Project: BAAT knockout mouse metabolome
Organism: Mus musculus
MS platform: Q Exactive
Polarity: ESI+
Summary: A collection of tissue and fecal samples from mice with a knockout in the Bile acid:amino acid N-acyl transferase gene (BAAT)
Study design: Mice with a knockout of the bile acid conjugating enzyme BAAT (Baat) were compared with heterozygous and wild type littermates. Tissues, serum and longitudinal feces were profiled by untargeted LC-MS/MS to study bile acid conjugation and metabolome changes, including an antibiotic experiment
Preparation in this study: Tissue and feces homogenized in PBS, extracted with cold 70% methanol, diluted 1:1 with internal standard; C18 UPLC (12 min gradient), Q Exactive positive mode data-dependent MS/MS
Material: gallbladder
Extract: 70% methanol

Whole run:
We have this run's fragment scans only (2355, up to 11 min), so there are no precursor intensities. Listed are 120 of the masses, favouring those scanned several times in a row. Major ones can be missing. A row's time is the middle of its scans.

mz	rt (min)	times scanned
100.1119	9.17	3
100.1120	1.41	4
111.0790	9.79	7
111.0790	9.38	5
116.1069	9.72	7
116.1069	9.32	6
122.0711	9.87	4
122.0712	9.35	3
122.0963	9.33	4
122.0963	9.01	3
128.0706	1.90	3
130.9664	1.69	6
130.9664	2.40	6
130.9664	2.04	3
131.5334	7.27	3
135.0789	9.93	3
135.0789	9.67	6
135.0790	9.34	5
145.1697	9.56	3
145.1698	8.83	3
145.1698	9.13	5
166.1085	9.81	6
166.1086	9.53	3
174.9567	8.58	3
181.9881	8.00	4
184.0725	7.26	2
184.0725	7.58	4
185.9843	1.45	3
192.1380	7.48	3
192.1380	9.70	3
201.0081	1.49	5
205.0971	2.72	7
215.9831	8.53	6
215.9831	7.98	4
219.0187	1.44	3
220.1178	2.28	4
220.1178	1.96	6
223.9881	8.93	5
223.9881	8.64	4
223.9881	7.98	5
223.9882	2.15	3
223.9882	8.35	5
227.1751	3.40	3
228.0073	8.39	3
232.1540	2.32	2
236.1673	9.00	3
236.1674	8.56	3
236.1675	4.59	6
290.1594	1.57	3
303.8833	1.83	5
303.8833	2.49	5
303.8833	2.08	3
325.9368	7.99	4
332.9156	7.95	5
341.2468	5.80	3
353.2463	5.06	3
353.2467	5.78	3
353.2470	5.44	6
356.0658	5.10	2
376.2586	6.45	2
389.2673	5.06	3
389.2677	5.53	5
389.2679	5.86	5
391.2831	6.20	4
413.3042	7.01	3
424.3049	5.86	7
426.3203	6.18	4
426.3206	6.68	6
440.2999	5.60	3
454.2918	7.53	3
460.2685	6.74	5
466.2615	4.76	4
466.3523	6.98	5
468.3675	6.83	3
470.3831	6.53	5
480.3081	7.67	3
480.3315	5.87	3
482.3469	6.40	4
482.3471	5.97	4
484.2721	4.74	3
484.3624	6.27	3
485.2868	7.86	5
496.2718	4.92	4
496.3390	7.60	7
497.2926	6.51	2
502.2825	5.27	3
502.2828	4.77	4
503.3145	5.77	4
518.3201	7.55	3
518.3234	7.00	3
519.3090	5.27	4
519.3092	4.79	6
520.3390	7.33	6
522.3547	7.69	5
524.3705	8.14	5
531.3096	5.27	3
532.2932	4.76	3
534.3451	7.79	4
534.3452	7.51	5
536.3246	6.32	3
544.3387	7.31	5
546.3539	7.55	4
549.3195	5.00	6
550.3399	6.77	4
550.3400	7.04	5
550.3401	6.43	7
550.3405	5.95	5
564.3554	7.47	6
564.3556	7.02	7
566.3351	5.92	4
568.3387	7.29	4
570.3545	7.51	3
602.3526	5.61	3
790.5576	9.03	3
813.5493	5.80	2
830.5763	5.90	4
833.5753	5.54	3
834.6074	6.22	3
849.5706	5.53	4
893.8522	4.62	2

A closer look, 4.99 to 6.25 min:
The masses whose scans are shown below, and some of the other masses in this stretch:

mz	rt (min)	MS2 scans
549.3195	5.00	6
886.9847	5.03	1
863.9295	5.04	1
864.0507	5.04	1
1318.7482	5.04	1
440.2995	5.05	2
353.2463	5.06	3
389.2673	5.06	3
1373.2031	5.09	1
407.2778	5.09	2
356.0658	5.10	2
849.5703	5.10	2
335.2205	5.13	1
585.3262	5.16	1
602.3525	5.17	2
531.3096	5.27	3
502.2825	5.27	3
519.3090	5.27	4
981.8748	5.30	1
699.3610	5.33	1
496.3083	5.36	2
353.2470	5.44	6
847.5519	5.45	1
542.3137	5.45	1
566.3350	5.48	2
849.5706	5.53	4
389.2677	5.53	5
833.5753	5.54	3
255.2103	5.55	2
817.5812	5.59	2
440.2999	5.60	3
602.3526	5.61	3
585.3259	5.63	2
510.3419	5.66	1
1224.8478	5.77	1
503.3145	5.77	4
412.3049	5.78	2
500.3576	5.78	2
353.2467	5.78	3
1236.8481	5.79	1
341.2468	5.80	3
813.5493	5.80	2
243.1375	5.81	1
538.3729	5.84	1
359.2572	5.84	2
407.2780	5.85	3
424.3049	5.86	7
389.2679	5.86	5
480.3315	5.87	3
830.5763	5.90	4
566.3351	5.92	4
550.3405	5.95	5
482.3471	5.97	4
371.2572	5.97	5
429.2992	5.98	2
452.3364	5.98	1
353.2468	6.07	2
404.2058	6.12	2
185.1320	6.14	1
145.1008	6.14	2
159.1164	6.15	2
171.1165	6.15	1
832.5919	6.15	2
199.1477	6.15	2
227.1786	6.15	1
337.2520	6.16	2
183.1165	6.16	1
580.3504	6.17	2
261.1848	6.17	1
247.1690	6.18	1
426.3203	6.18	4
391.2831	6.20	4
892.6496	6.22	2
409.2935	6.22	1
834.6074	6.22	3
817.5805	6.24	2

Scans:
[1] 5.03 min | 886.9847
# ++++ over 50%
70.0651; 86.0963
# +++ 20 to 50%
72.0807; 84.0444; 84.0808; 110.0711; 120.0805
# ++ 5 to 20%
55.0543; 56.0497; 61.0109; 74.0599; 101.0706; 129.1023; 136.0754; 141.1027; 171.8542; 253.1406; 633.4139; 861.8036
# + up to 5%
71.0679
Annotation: Low-mass fragments fit 136.0754 C8H10NO+, 129.1023 C6H13N2O+, 120.0805 C8H10N+, 110.0711 C5H8N3+, 101.0706 C4H9N2O+, 86.0963 C5H12N+, 84.0808 C5H10N+, 84.0444 C4H6NO+, 74.0599 C3H8NO+, 72.0807 C4H10N+, 70.0651 C4H8N+, 56.0497 C3H6N+, 55.0543 C4H7+. Commonly read as 136.0754 (tyrosine immonium), 120.0805 (phenylalanine immonium), 110.0711 (histidine immonium), though other structures fit.

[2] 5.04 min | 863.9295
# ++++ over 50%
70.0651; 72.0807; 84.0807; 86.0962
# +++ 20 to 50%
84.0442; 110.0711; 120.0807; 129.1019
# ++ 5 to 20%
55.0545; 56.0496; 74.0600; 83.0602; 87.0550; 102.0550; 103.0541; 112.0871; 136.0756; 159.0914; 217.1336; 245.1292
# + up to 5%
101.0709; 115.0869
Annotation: Low-mass fragments fit 159.0914 C10H11N2+, 136.0756 C8H10NO+, 129.1019 C6H13N2O+, 120.0807 C8H10N+, 112.0871 C5H10N3+, 110.0711 C5H8N3+, 103.0541 C8H7+, 102.0550 C4H8NO2+, 87.0550 C3H7N2O+, 86.0962 C5H12N+, 84.0807 C5H10N+, 84.0442 C4H6NO+, 83.0602 C4H7N2+, 74.0600 C3H8NO+, 72.0807 C4H10N+, 70.0651 C4H8N+, 56.0496 C3H6N+, 55.0545 C4H7+. Commonly read as 120.0807 (phenylalanine immonium), 110.0711 (histidine immonium), 86.0962 (leucine or isoleucine immonium), though other structures fit.

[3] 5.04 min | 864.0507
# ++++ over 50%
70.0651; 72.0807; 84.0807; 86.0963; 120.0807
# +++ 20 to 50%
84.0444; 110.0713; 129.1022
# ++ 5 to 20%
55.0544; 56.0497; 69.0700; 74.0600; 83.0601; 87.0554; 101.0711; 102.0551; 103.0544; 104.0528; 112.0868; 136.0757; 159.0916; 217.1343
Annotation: Low-mass fragments fit 159.0916 C10H11N2+, 136.0757 C8H10NO+, 129.1022 C6H13N2O+, 120.0807 C8H10N+, 112.0868 C5H10N3+, 110.0713 C5H8N3+, 103.0544 C8H7+, 102.0551 C4H8NO2+, 101.0711 C4H9N2O+, 87.0554 C3H7N2O+, 86.0963 C5H12N+, 84.0807 C5H10N+, 84.0444 C4H6NO+, 83.0601 C4H7N2+, 74.0600 C3H8NO+, 72.0807 C4H10N+, 70.0651 C4H8N+, 69.0700 C5H9+, 56.0497 C3H6N+, 55.0544 C4H7+. Commonly read as 120.0807 (phenylalanine immonium), 110.0713 (histidine immonium), 86.0963 (leucine or isoleucine immonium), though other structures fit.

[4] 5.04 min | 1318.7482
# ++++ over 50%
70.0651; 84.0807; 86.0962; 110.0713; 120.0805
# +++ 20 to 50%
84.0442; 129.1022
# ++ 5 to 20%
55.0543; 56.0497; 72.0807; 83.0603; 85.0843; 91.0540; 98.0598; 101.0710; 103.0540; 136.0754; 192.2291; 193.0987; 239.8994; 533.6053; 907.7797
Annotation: Low-mass fragments fit 136.0754 C8H10NO+, 129.1022 C6H13N2O+, 120.0805 C8H10N+, 110.0713 C5H8N3+, 103.0540 C8H7+, 101.0710 C4H9N2O+, 98.0598 C5H8NO+, 91.0540 C7H7+, 86.0962 C5H12N+, 84.0807 C5H10N+, 84.0442 C4H6NO+, 83.0603 C4H7N2+, 72.0807 C4H10N+, 70.0651 C4H8N+, 56.0497 C3H6N+, 55.0543 C4H7+. Commonly read as 136.0754 (tyrosine immonium), 120.0805 (phenylalanine immonium), 110.0713 (histidine immonium), though other structures fit.

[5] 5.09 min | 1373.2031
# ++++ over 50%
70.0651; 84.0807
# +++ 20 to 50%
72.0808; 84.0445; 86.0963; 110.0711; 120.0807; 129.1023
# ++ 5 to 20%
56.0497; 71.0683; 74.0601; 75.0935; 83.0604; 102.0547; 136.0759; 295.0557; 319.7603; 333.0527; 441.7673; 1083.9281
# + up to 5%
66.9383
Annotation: Low-mass fragments fit 136.0759 C8H10NO+, 129.1023 C6H13N2O+, 120.0807 C8H10N+, 110.0711 C5H8N3+, 102.0547 C4H8NO2+, 86.0963 C5H12N+, 84.0807 C5H10N+, 84.0445 C4H6NO+, 83.0604 C4H7N2+, 74.0601 C3H8NO+, 72.0808 C4H10N+, 70.0651 C4H8N+, 56.0497 C3H6N+. Commonly read as 120.0807 (phenylalanine immonium), 110.0711 (histidine immonium), 86.0963 (leucine or isoleucine immonium), though other structures fit.

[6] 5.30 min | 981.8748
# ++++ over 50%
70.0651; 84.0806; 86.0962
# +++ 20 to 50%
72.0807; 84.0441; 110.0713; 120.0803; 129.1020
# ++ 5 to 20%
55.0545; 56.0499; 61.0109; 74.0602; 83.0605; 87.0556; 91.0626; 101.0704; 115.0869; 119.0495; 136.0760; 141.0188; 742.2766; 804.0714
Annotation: Low-mass fragments fit 136.0760 C8H10NO+, 129.1020 C6H13N2O+, 120.0803 C8H10N+, 115.0869 C5H11N2O+, 110.0713 C5H8N3+, 101.0704 C4H9N2O+, 87.0556 C3H7N2O+, 86.0962 C5H12N+, 84.0806 C5H10N+, 84.0441 C4H6NO+, 83.0605 C4H7N2+, 74.0602 C3H8NO+, 72.0807 C4H10N+, 70.0651 C4H8N+, 56.0499 C3H6N+, 55.0545 C4H7+. Commonly read as 136.0760 (tyrosine immonium), 120.0803 (phenylalanine immonium), 110.0713 (histidine immonium), though other structures fit.

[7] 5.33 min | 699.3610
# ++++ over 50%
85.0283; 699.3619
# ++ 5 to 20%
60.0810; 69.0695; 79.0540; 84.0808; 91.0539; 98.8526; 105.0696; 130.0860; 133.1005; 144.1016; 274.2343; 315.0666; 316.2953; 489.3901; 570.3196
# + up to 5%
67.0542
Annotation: Mass differences fit C5H7NO3 to 570.3196. Low-mass fragments fit 144.1016 C7H14NO2+, 133.1005 C10H13+, 130.0860 C6H12NO2+, 105.0696 C8H9+, 91.0539 C7H7+, 85.0283 C4H5O2+, 84.0808 C5H10N+, 79.0540 C6H7+, 69.0695 C5H9+, 60.0810 C3H10N+. Commonly read as 85.0283 (the acylcarnitine marker), though other structures fit.

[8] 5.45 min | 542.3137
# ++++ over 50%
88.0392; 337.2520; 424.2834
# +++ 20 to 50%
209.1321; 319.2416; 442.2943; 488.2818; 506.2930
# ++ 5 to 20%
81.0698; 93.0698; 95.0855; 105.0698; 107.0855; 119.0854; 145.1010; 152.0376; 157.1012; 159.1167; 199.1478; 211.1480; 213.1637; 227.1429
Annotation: Ion C28H48NO7S+, likely [M+H]+ of C28H47NO7S; structure open. Estimated probability 0.94. Likely class: Steroids and steroid derivatives.
Peaks: 81.0698 C6H9+; 88.0392 C3H6NO2+; 93.0698 C7H9+; 95.0855 C7H11+; 105.0698 C8H9+; 107.0855 C8H11+; 119.0854 C9H11+; 145.1010 C11H13+; 152.0376 C4H10NO3S+; 157.1012 C12H13+; 159.1167 C12H15+; 199.1478 C15H19+; 209.1321 C16H17+; 211.1480 C16H19+; 213.1637 C16H21+; 227.1429 C16H19O+; 424.2834 C27H38NO3+; 442.2943 C27H40NO4+; 488.2818 C28H42NO4S+ (3 H2O lost); 506.2930 C28H44NO5S+ (2 H2O lost)
Chance of each structure for C28H47NO7S [M+H]+: CC(CCC(=O)NC(CS(C)=O)C(=O)O)C1CCC2C3C(O)CC4CC(O)CCC4(C)C3CC(O)C12C (in silico) 15%; none of these 85%

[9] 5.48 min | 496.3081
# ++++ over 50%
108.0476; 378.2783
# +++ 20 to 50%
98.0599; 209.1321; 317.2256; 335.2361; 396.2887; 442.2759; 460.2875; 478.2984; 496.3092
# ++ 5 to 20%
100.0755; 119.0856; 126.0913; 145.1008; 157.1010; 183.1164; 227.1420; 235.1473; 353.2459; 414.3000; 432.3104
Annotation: Composition C27H46NO5S+; not identified further. Estimated probability 0.97. Likely class: Steroids and steroid derivatives.
Peaks: 98.0599 C5H8NO+; 100.0755 C5H10NO+; 108.0476 C3H10NOS+; 119.0856 C9H11+; 126.0913 C7H12NO+; 145.1008 C11H13+; 157.1010 C12H13+; 183.1164 C14H15+; 209.1321 C16H17+; 227.1420 C16H19O+; 235.1473 C18H19+; 317.2256 C24H29+; 335.2361 C24H31O+; 353.2459 C24H33O2+; 378.2783 C26H36NO+; 396.2887 C26H38NO2+; 414.3000 C26H40NO3+; 432.3104 C26H42NO4+ (CH4OS lost); 442.2759 C27H40NO2S+ (3 H2O lost); 460.2875 C27H42NO3S+ (2 H2O lost); 478.2984 C27H44NO4S+ (H2O lost); 496.3092 C27H46NO5S+ (precursor)

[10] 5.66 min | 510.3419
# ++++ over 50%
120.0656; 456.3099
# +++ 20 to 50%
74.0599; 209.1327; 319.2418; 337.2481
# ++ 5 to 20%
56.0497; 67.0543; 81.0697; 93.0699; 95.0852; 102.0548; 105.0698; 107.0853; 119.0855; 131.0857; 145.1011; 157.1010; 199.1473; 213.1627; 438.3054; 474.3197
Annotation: Likely Thr-CA, CC(O)C(NC(=O)CCC(C)C1CCC2C3C(O)CC4CC(O)CCC4(C)C3CC(O)C12C)C(=O)O or a close isomer (C28H47NO7, [M+H]+). Estimated probability 0.88.
Peaks: 56.0497 C3H6N+; 67.0543 C5H7+; 74.0599 C3H8NO+; 81.0697 C6H9+; 93.0699 C7H9+; 95.0852 C7H11+; 102.0548 C4H8NO2+; 105.0698 C8H9+; 107.0853 C8H11+; 119.0855 C9H11+; 120.0656 C4H10NO3+; 131.0857 C10H11+; 145.1011 C11H13+; 157.1010 C12H13+; 199.1473 C15H19+; 209.1327 C16H17+; 213.1627 C16H21+; 456.3099 C28H42NO4+ (3 H2O lost); 474.3197 C28H44NO5+ (2 H2O lost)

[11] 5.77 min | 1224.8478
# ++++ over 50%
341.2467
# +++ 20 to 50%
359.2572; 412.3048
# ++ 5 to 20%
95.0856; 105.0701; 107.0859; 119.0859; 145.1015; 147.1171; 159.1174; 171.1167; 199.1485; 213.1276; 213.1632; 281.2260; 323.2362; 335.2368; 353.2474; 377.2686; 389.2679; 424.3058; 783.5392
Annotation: Low-mass fragments fit 171.1167 C13H15+, 147.1171 C11H15+, 145.1015 C11H13+, 119.0859 C9H11+, 107.0859 C8H11+, 105.0701 C8H9+, 95.0856 C7H11+.

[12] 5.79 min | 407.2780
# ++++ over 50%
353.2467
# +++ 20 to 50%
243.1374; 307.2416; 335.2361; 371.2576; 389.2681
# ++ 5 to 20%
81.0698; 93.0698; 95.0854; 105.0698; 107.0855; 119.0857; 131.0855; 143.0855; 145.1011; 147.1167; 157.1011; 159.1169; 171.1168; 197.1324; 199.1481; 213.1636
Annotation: 3-alpha-7-beta-12-keto, C24H38O5, [M+H]+, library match (level 2). SMILES OC(=O)CCC(C)C1CCC2C3C(O)CC4CC(O)CCC4(C)C3CC(=O)C12C.
Peaks: 81.0698 C6H9+; 93.0698 C7H9+; 95.0854 C7H11+; 105.0698 C8H9+; 107.0855 C8H11+; 119.0857 C9H11+; 131.0855 C10H11+; 143.0855 C11H11+; 145.1011 C11H13+; 147.1167 C11H15+; 157.1011 C12H13+; 159.1169 C12H15+; 171.1168 C13H15+; 197.1324 C15H17+; 199.1481 C15H19+; 213.1636 C16H21+; 307.2416 C23H31+; 335.2361 C24H31O+; 353.2467 C24H33O2+ (3 H2O lost); 371.2576 C24H35O3+ (2 H2O lost); 389.2681 C24H37O4+ (H2O lost)

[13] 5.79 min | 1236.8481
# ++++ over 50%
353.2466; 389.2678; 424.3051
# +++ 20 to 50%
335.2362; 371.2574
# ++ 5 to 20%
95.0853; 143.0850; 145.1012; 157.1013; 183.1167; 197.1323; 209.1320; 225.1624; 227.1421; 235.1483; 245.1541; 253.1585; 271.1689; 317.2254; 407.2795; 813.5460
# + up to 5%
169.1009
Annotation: Low-mass fragments fit 157.1013 C12H13+, 145.1012 C11H13+, 143.0850 C11H11+, 95.0853 C7H11+.

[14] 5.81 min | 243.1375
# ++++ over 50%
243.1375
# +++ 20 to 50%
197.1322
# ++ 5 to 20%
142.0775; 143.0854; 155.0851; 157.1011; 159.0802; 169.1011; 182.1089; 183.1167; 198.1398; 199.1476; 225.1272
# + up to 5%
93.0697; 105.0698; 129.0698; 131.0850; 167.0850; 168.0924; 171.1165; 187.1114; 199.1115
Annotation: Composition C16H19O2+; not identified further. Estimated probability 0.99.
Peaks: 93.0697 C7H9+; 105.0698 C8H9+; 129.0698 C10H9+; 131.0850 C10H11+; 142.0775 C11H10+•; 143.0854 C11H11+; 155.0851 C12H11+ (C4H8O2 lost); 157.1011 C12H13+ (C4H6O2 lost); 159.0802 C11H11O+ (C5H8O lost); 167.0850 C13H11+ (C3H8O2 lost); 168.0924 C13H12+•; 169.1011 C13H13+ (C3H6O2 lost); 171.1165 C13H15+ (C3H4O2 lost); 182.1089 C14H14+•; 183.1167 C14H15+ (C2H4O2 lost); 187.1114 C13H15O+ (C3H4O lost); 197.1322 C15H17+ (CH2O2 lost); 198.1398 C15H18+•; 199.1115 C14H15O+ (C2H4O lost); 199.1476 C15H19+ (CO2 lost); 225.1272 C16H17O+ (H2O lost); 243.1375 C16H19O2+ (precursor)

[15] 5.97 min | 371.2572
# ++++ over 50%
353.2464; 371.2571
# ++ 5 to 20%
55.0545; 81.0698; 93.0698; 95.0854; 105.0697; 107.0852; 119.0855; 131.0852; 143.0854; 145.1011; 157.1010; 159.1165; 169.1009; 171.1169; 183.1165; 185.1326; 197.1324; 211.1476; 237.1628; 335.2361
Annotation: Composition C24H35O3+; not identified further. Possibly formed in the source. Estimated probability 1.00.
Peaks: 55.0545 C4H7+; 81.0698 C6H9+; 93.0698 C7H9+; 95.0854 C7H11+; 105.0697 C8H9+; 107.0852 C8H11+; 119.0855 C9H11+; 131.0852 C10H11+; 143.0854 C11H11+; 145.1011 C11H13+; 157.1010 C12H13+; 159.1165 C12H15+; 169.1009 C13H13+; 171.1169 C13H15+; 183.1165 C14H15+; 185.1326 C14H17+; 197.1324 C15H17+; 211.1476 C16H19+; 237.1628 C18H21+; 335.2361 C24H31O+ (2 H2O lost); 353.2464 C24H33O2+ (H2O lost); 371.2571 C24H35O3+ (precursor)

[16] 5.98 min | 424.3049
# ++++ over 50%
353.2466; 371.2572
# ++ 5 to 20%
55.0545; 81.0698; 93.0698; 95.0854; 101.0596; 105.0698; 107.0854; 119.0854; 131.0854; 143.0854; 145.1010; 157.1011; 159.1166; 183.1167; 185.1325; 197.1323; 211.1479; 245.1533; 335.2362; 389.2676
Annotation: Elutes with scan 12, and the two masses fit one molecule, C24H38O5, as [M+H]+ there and [M+NH4]+ here. Going by this scan only: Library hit: 3-Dehydrocholic acid; C24H38O5; [M+NH4]+; CC(CCC(=O)O)C1CCC2C3C(O)CC4CC(=O)CCC4(C)C3CC(O)C12C. Compound class: Lipids and lipid-like molecules / Steroids and steroid derivatives.
Peaks: 55.0545 C4H7+; 81.0698 C6H9+; 93.0698 C7H9+; 95.0854 C7H11+; 101.0596 C5H9O2+; 105.0698 C8H9+; 107.0854 C8H11+; 119.0854 C9H11+; 131.0854 C10H11+; 143.0854 C11H11+; 145.1010 C11H13+; 157.1011 C12H13+; 159.1166 C12H15+; 183.1167 C14H15+; 185.1325 C14H17+; 197.1323 C15H17+; 211.1479 C16H19+; 335.2362 C24H31O+; 353.2466 C24H33O2+; 371.2572 C24H35O3+ (2 H2O + NH3 lost)

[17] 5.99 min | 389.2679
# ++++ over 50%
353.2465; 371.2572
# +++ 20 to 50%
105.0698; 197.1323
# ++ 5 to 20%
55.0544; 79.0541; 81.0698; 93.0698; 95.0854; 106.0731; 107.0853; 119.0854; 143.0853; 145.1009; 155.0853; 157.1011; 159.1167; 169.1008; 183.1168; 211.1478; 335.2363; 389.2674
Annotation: This mass peaks at the same time as that of scan 12, and the two masses fit one molecule, C24H38O5, as [M+H]+ there and [M+H-H2O]+ here. The ion is then C24H37O4+.
Peaks: 55.0544 C4H7+; 79.0541 C6H7+; 81.0698 C6H9+; 93.0698 C7H9+; 95.0854 C7H11+; 105.0698 C8H9+; 107.0853 C8H11+; 119.0854 C9H11+; 143.0853 C11H11+; 145.1009 C11H13+; 155.0853 C12H11+; 157.1011 C12H13+; 159.1167 C12H15+; 169.1008 C13H13+; 183.1168 C14H15+; 197.1323 C15H17+; 211.1478 C16H19+; 335.2363 C24H31O+ (3 H2O lost); 353.2465 C24H33O2+ (2 H2O lost); 371.2572 C24H35O3+ (H2O lost); 389.2674 C24H37O4+ (precursor)

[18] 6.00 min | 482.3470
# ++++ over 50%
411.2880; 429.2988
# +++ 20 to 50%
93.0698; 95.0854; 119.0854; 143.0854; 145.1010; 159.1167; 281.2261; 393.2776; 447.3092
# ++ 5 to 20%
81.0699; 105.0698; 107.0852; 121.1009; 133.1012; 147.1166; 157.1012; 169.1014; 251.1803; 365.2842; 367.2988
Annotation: Level 3: related to the [M+NH4]+ ion of 3-Dehydrocholic acid, CC(CCC(=O)O)C1CCC2C3C(O)CC4CC(=O)CCC4(C)C3CC(O)C12C, with +C3H6O (+58.0419 Da). So [M+NH4]+ of C27H44O6. The scaffold is a hypothesis.
Peaks: 81.0699 C6H9+; 93.0698 C7H9+; 95.0854 C7H11+; 105.0698 C8H9+; 107.0852 C8H11+; 119.0854 C9H11+; 121.1009 C9H13+; 133.1012 C10H13+; 143.0854 C11H11+; 145.1010 C11H13+; 147.1166 C11H15+; 157.1012 C12H13+; 159.1167 C12H15+; 169.1014 C13H13+; 393.2776 C27H37O2+; 411.2880 C27H39O3+; 429.2988 C27H41O4+ (2 H2O + NH3 lost)

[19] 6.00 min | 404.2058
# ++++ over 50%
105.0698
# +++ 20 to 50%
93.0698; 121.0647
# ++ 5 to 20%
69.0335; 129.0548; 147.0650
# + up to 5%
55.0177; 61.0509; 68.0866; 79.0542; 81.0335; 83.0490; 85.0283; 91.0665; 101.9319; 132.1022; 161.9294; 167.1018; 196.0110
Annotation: Ion C22H30NO6+, likely [M+NH4]+ of C22H26O6; structure open. Estimated probability 0.96.
Peaks: 69.0335 C4H5O+; 83.0490 C5H7O+; 85.0283 C4H5O2+; 93.0698 C7H9+; 105.0698 C8H9+; 121.0647 C8H9O+; 129.0548 C6H9O3+; 147.0650 C6H11O4+
Chance of each structure for C22H26O6 [M+NH4]+: Cc1ccc(C2OC3COC(c4ccc(C)cc4)OC3C(C(O)CO)O2)cc1 47%; Cc1ccc(C2OCC(C(O)C(O)C3COC(c4ccc(C)cc4)O3)O2)cc1 9%; Cc1ccccc1C1OC2COC(c3ccccc3C)OC2C(C(O)CO)O1 4%; Cc1ccc(C2OCC(C3OC(c4ccc(C)cc4)OC3C(O)CO)O2)cc1 3%; none of these 37%

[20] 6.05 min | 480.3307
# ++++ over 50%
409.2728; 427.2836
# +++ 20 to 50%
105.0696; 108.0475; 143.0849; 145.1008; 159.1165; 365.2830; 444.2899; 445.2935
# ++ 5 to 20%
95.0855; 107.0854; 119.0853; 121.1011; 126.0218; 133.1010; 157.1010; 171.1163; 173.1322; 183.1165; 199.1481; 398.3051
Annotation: Best ion formula, uncertain: C27H46NO6+. Estimated probability 0.87. Likely class: Steroids and steroid derivatives.
Peaks: 95.0855 C7H11+; 105.0696 C8H9+; 107.0854 C8H11+; 119.0853 C9H11+; 121.1011 C9H13+; 133.1010 C10H13+; 143.0849 C11H11+; 145.1008 C11H13+; 157.1010 C12H13+; 159.1165 C12H15+; 171.1163 C13H15+; 173.1322 C13H17+; 183.1165 C14H15+; 199.1481 C15H19+; 365.2830 C26H37O+; 398.3051 C26H40NO2+; 409.2728 C27H37O3+; 427.2836 C27H39O4+ (2 H2O + NH3 lost); 445.2935 C27H41O5+ (H2O + NH3 lost)

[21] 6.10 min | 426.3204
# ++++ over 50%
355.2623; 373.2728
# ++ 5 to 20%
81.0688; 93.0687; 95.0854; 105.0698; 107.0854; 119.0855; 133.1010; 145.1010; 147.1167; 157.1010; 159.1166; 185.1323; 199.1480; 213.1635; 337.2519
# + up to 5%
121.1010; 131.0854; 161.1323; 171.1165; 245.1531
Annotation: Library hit: cholic acid; C24H40O5; [M+NH4]+; C12(C)C(O)CC3C(C(O)CC4CC(O)CCC43C)C1CCC2C(C)CCC(=O)O.
Peaks: 81.0688 C6H9+; 95.0854 C7H11+; 105.0698 C8H9+; 107.0854 C8H11+; 119.0855 C9H11+; 121.1010 C9H13+; 131.0854 C10H11+; 133.1010 C10H13+; 145.1010 C11H13+; 147.1167 C11H15+; 157.1010 C12H13+; 159.1166 C12H15+; 161.1323 C12H17+; 171.1165 C13H15+; 185.1323 C14H17+; 199.1480 C15H19+; 213.1635 C16H21+; 337.2519 C24H33O+; 355.2623 C24H35O2+; 373.2728 C24H37O3+ (2 H2O + NH3 lost)

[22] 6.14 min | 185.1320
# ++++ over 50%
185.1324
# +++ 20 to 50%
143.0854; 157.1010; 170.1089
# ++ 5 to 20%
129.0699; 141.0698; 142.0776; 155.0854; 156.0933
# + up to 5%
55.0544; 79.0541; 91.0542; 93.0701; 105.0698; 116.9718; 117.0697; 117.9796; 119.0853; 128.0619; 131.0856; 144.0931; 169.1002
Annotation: Composition C14H17+; not identified further. Estimated probability 1.00.
Peaks: 91.0542 C7H7+ (C7H10 lost); 105.0698 C8H9+ (C6H8 lost); 128.0619 C10H8+•; 129.0699 C10H9+ (C4H8 lost); 131.0856 C10H11+ (C4H6 lost); 141.0698 C11H9+ (C3H8 lost); 142.0776 C11H10+•; 143.0854 C11H11+ (C3H6 lost); 155.0854 C12H11+ (C2H6 lost); 156.0933 C12H12+•; 157.1010 C12H13+ (C2H4 lost); 169.1002 C13H13+ (CH4 lost); 170.1089 C13H14+•; 185.1324 C14H17+ (precursor)

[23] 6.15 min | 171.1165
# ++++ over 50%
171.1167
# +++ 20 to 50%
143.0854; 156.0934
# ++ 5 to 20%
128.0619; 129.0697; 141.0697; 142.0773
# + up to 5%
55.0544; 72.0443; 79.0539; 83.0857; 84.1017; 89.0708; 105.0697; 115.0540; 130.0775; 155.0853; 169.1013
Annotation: Composition C13H15+; not identified further. Estimated probability 0.98.
Peaks: 55.0544 C4H7+; 115.0540 C9H7+ (C4H8 lost); 128.0619 C10H8+•; 129.0697 C10H9+ (C3H6 lost); 141.0697 C11H9+ (C2H6 lost); 142.0773 C11H10+•; 143.0854 C11H11+ (C2H4 lost); 155.0853 C12H11+ (CH4 lost); 156.0934 C12H12+•; 171.1167 C13H15+ (precursor)

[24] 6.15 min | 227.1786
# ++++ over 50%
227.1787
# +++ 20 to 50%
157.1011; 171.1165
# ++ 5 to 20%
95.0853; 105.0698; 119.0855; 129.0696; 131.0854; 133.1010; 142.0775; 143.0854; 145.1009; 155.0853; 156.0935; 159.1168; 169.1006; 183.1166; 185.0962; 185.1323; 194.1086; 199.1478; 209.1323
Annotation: Composition C17H23+; not identified further. Estimated probability 1.00.
Peaks: 95.0853 C7H11+; 105.0698 C8H9+; 119.0855 C9H11+; 129.0696 C10H9+ (C7H14 lost); 131.0854 C10H11+ (C7H12 lost); 133.1010 C10H13+ (C7H10 lost); 142.0775 C11H10+•; 143.0854 C11H11+ (C6H12 lost); 145.1009 C11H13+ (C6H10 lost); 155.0853 C12H11+ (C5H12 lost); 156.0935 C12H12+•; 157.1011 C12H13+ (C5H10 lost); 159.1168 C12H15+ (C5H8 lost); 169.1006 C13H13+ (C4H10 lost); 171.1165 C13H15+ (C4H8 lost); 183.1166 C14H15+ (C3H8 lost); 185.1323 C14H17+ (C3H6 lost); 199.1478 C15H19+ (C2H4 lost); 227.1787 C17H23+ (precursor)

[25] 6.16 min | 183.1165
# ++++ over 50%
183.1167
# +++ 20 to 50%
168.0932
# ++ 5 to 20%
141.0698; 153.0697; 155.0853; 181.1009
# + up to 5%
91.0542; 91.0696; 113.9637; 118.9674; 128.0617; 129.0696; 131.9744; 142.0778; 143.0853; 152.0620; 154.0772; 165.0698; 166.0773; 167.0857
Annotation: Composition C14H15+; not identified further. Estimated probability 1.00.
Peaks: 129.0696 C10H9+ (C4H6 lost); 141.0698 C11H9+ (C3H6 lost); 142.0778 C11H10+•; 143.0853 C11H11+ (C3H4 lost); 153.0697 C12H9+ (C2H6 lost); 155.0853 C12H11+ (C2H4 lost); 167.0857 C13H11+ (CH4 lost); 168.0932 C13H12+•; 183.1167 C14H15+ (precursor)

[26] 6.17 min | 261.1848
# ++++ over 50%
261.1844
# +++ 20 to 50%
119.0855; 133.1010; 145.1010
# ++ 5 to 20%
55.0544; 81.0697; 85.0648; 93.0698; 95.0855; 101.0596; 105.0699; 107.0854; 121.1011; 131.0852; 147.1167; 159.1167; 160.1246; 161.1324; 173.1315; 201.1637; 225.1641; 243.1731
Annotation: Composition C17H25O2+; not identified further. Estimated probability 0.99.
Peaks: 55.0544 C4H7+; 81.0697 C6H9+; 85.0648 C5H9O+; 93.0698 C7H9+; 95.0855 C7H11+; 101.0596 C5H9O2+; 105.0699 C8H9+; 107.0854 C8H11+; 119.0855 C9H11+; 121.1011 C9H13+; 131.0852 C10H11+; 133.1010 C10H13+; 145.1010 C11H13+; 147.1167 C11H15+; 159.1167 C12H15+; 160.1246 C12H16+•; 161.1324 C12H17+; 173.1315 C13H17+ (C4H8O2 lost); 201.1637 C15H21+ (C2H4O2 lost); 225.1641 C17H21+ (2 H2O lost); 243.1731 C17H23O+ (H2O lost); 261.1844 C17H25O2+ (precursor)

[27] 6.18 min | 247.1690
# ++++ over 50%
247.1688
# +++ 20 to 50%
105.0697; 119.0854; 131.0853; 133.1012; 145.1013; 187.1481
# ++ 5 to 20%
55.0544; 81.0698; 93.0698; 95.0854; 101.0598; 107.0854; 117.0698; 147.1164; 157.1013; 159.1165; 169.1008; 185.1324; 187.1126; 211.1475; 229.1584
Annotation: Composition C16H23O2+; not identified further. Estimated probability 1.00.
Peaks: 55.0544 C4H7+; 81.0698 C6H9+; 93.0698 C7H9+; 95.0854 C7H11+; 101.0598 C5H9O2+; 105.0697 C8H9+; 107.0854 C8H11+; 117.0698 C9H9+; 119.0854 C9H11+; 131.0853 C10H11+; 133.1012 C10H13+; 145.1013 C11H13+; 147.1164 C11H15+; 157.1013 C12H13+ (C4H10O2 lost); 159.1165 C12H15+ (C4H8O2 lost); 169.1008 C13H13+; 185.1324 C14H17+ (C2H6O2 lost); 187.1481 C14H19+ (C2H4O2 lost); 211.1475 C16H19+ (2 H2O lost); 229.1584 C16H21O+ (H2O lost); 247.1688 C16H23O2+ (precursor)

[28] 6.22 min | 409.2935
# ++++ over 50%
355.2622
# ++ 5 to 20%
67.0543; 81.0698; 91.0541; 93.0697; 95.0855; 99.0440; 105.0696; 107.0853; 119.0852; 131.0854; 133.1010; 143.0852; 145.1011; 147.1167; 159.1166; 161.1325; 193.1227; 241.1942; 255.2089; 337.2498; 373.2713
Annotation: Appears at about the same time as scan 21, and together they fit one molecule, C24H40O5, as [M+NH4]+ there and [M+H]+ here. The ion is then C24H41O5+.
Peaks: 67.0543 C5H7+; 81.0698 C6H9+; 91.0541 C7H7+; 93.0697 C7H9+; 95.0855 C7H11+; 99.0440 C5H7O2+; 105.0696 C8H9+; 107.0853 C8H11+; 119.0852 C9H11+; 131.0854 C10H11+; 133.1010 C10H13+; 143.0852 C11H11+; 145.1011 C11H13+; 147.1167 C11H15+; 159.1166 C12H15+; 161.1325 C12H17+; 193.1227 C12H17O2+; 355.2622 C24H35O2+ (3 H2O lost)
Chance of each structure for C24H40O5 [M+H]+: cholic acid, CC(CCC(=O)O)C1CCC2C3C(O)CC4CC(O)CCC4(C)C3CC(O)C12C 20%; 1,3,12-Trihydroxycholan-24-oic acid, CC(CCC(=O)O)C1CCC2C3CCC4CC(O)CC(O)C4(C)C3CC(O)C12C 8%; 3alpha,11beta,12beta-Trihydroxy-5beta-cholan-24-oic Acid, CC(CCC(=O)O)C1CCC2C3CCC4CC(O)CCC4(C)C3C(O)C(O)C12C 8%; Cygnocholic acid, CC(CCC(=O)O)C1CC(O)C2C3C(O)CC4CC(O)CCC4(C)C3CCC12C 7%; 1beta,3alpha,7alpha-Trihydroxy-5beta-cholan-24-oic Acid, CC(CCC(=O)O)C1CCC2C3C(O)CC4CC(O)CC(O)C4(C)C3CCC12C 7%; none of these 50%

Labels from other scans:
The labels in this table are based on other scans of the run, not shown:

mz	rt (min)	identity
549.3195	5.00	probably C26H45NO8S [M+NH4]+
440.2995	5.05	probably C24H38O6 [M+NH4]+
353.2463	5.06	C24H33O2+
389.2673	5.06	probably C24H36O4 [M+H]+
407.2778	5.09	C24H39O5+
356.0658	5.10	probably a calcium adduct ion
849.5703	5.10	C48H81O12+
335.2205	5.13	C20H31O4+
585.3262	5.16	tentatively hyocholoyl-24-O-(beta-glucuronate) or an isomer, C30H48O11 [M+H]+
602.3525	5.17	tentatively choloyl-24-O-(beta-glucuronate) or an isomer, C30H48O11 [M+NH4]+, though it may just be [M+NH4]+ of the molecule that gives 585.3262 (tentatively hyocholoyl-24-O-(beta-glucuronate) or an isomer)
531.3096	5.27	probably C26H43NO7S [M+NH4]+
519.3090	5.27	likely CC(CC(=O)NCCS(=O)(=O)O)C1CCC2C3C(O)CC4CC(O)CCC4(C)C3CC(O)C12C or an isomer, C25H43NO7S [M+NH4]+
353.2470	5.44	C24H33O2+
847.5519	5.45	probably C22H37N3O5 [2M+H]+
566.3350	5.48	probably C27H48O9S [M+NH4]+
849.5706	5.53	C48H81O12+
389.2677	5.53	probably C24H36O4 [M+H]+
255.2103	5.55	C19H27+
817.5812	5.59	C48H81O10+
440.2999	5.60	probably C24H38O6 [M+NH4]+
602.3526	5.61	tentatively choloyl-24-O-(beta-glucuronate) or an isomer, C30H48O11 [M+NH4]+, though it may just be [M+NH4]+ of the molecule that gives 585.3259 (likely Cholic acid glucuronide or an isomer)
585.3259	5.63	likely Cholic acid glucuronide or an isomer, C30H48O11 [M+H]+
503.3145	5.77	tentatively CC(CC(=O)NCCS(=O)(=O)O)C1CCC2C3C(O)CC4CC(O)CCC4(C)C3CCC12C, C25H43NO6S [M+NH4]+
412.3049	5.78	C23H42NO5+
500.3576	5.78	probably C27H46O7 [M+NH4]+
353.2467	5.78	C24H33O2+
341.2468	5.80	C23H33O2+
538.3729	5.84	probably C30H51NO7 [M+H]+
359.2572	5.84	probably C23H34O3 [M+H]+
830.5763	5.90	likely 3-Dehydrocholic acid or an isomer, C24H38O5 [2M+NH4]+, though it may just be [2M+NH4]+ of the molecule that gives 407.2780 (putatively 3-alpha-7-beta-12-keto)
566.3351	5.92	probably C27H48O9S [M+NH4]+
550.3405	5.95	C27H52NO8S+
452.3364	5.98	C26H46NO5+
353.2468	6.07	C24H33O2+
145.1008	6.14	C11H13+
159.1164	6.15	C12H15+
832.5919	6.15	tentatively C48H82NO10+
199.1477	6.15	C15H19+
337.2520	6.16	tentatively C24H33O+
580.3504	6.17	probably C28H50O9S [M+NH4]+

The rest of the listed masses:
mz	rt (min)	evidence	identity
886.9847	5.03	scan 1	unknown
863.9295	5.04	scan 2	unknown
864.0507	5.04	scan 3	unknown
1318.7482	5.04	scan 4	unknown
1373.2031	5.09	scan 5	unknown
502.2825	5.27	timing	probably [M+H]+ of the molecule that gives 519.3090 (C25H43NO7S)
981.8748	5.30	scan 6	unknown
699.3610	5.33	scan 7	unknown
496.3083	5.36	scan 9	C27H46NO5S+
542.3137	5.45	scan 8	probably C28H47NO7S [M+H]+
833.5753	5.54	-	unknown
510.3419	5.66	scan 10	likely Thr-CA or an isomer, C28H47NO7 [M+H]+
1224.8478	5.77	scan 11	unknown
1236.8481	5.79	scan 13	unknown
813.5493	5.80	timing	probably [2M+H]+ of the molecule that gives 407.2780 (putatively 3-alpha-7-beta-12-keto)
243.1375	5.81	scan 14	C16H19O2+
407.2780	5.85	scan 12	putatively 3-alpha-7-beta-12-keto, C24H38O5 [M+H]+
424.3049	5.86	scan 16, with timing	putatively 3-Dehydrocholic acid, C24H38O5 [M+NH4]+, though it may just be [M+NH4]+ of the molecule that gives 407.2780 (putatively 3-alpha-7-beta-12-keto)
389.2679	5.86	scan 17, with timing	probably [M+H-H2O]+ of the molecule that gives 407.2780 (putatively 3-alpha-7-beta-12-keto)
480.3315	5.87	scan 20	tentatively C27H46NO6+
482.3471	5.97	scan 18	probably C27H44O6 [M+NH4]+
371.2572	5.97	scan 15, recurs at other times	C24H35O3+ (perhaps background, or a peak's tail)
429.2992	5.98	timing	probably [M+H-2H2O]+ of the molecule that gives 482.3471 (C27H44O6)
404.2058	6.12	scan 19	probably C22H26O6 [M+NH4]+
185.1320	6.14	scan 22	C14H17+
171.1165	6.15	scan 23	C13H15+
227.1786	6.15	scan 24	C17H23+
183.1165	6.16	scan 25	C14H15+
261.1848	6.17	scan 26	C17H25O2+
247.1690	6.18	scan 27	C16H23O2+
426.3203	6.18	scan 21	putatively cholic acid, C24H40O5 [M+NH4]+
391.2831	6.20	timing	probably [M+H-H2O]+ of the molecule that gives 426.3203 (putatively cholic acid)
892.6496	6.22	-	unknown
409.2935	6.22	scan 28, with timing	probably [M+H]+ of the molecule that gives 426.3203 (putatively cholic acid)
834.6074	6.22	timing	probably [2M+NH4]+ of the molecule that gives 426.3203 (putatively cholic acid)
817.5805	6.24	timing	probably [2M+H]+ of the molecule that gives 426.3203 (putatively cholic acid)

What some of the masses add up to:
- At 5.27 min, 2 masses probably come from one molecule, likely CC(CC(=O)NCCS(=O)(=O)O)C1CCC2C3C(O)CC4CC(O)CCC4(C)C3CC(O)C12C or an isomer (C25H43NO7S): 519.3090 [M+NH4]+ and 502.2825 [M+H]+.
- At 5.85 min, 3 masses probably come from one molecule, putatively 3-alpha-7-beta-12-keto (C24H38O5): 407.2780 [M+H]+, 389.2679 [M+H-H2O]+ and 813.5493 [2M+H]+.
- At 5.97 min, 2 masses probably come from one molecule, C27H44O6: 482.3471 [M+NH4]+ and 429.2992 [M+H-2H2O]+.
- At 6.18 min, 5 masses probably come from one molecule, putatively cholic acid (C24H40O5): 426.3203 [M+NH4]+, 409.2935 [M+H]+, 391.2831 [M+H-H2O]+, 817.5805 [2M+H]+ and 834.6074 [2M+NH4]+.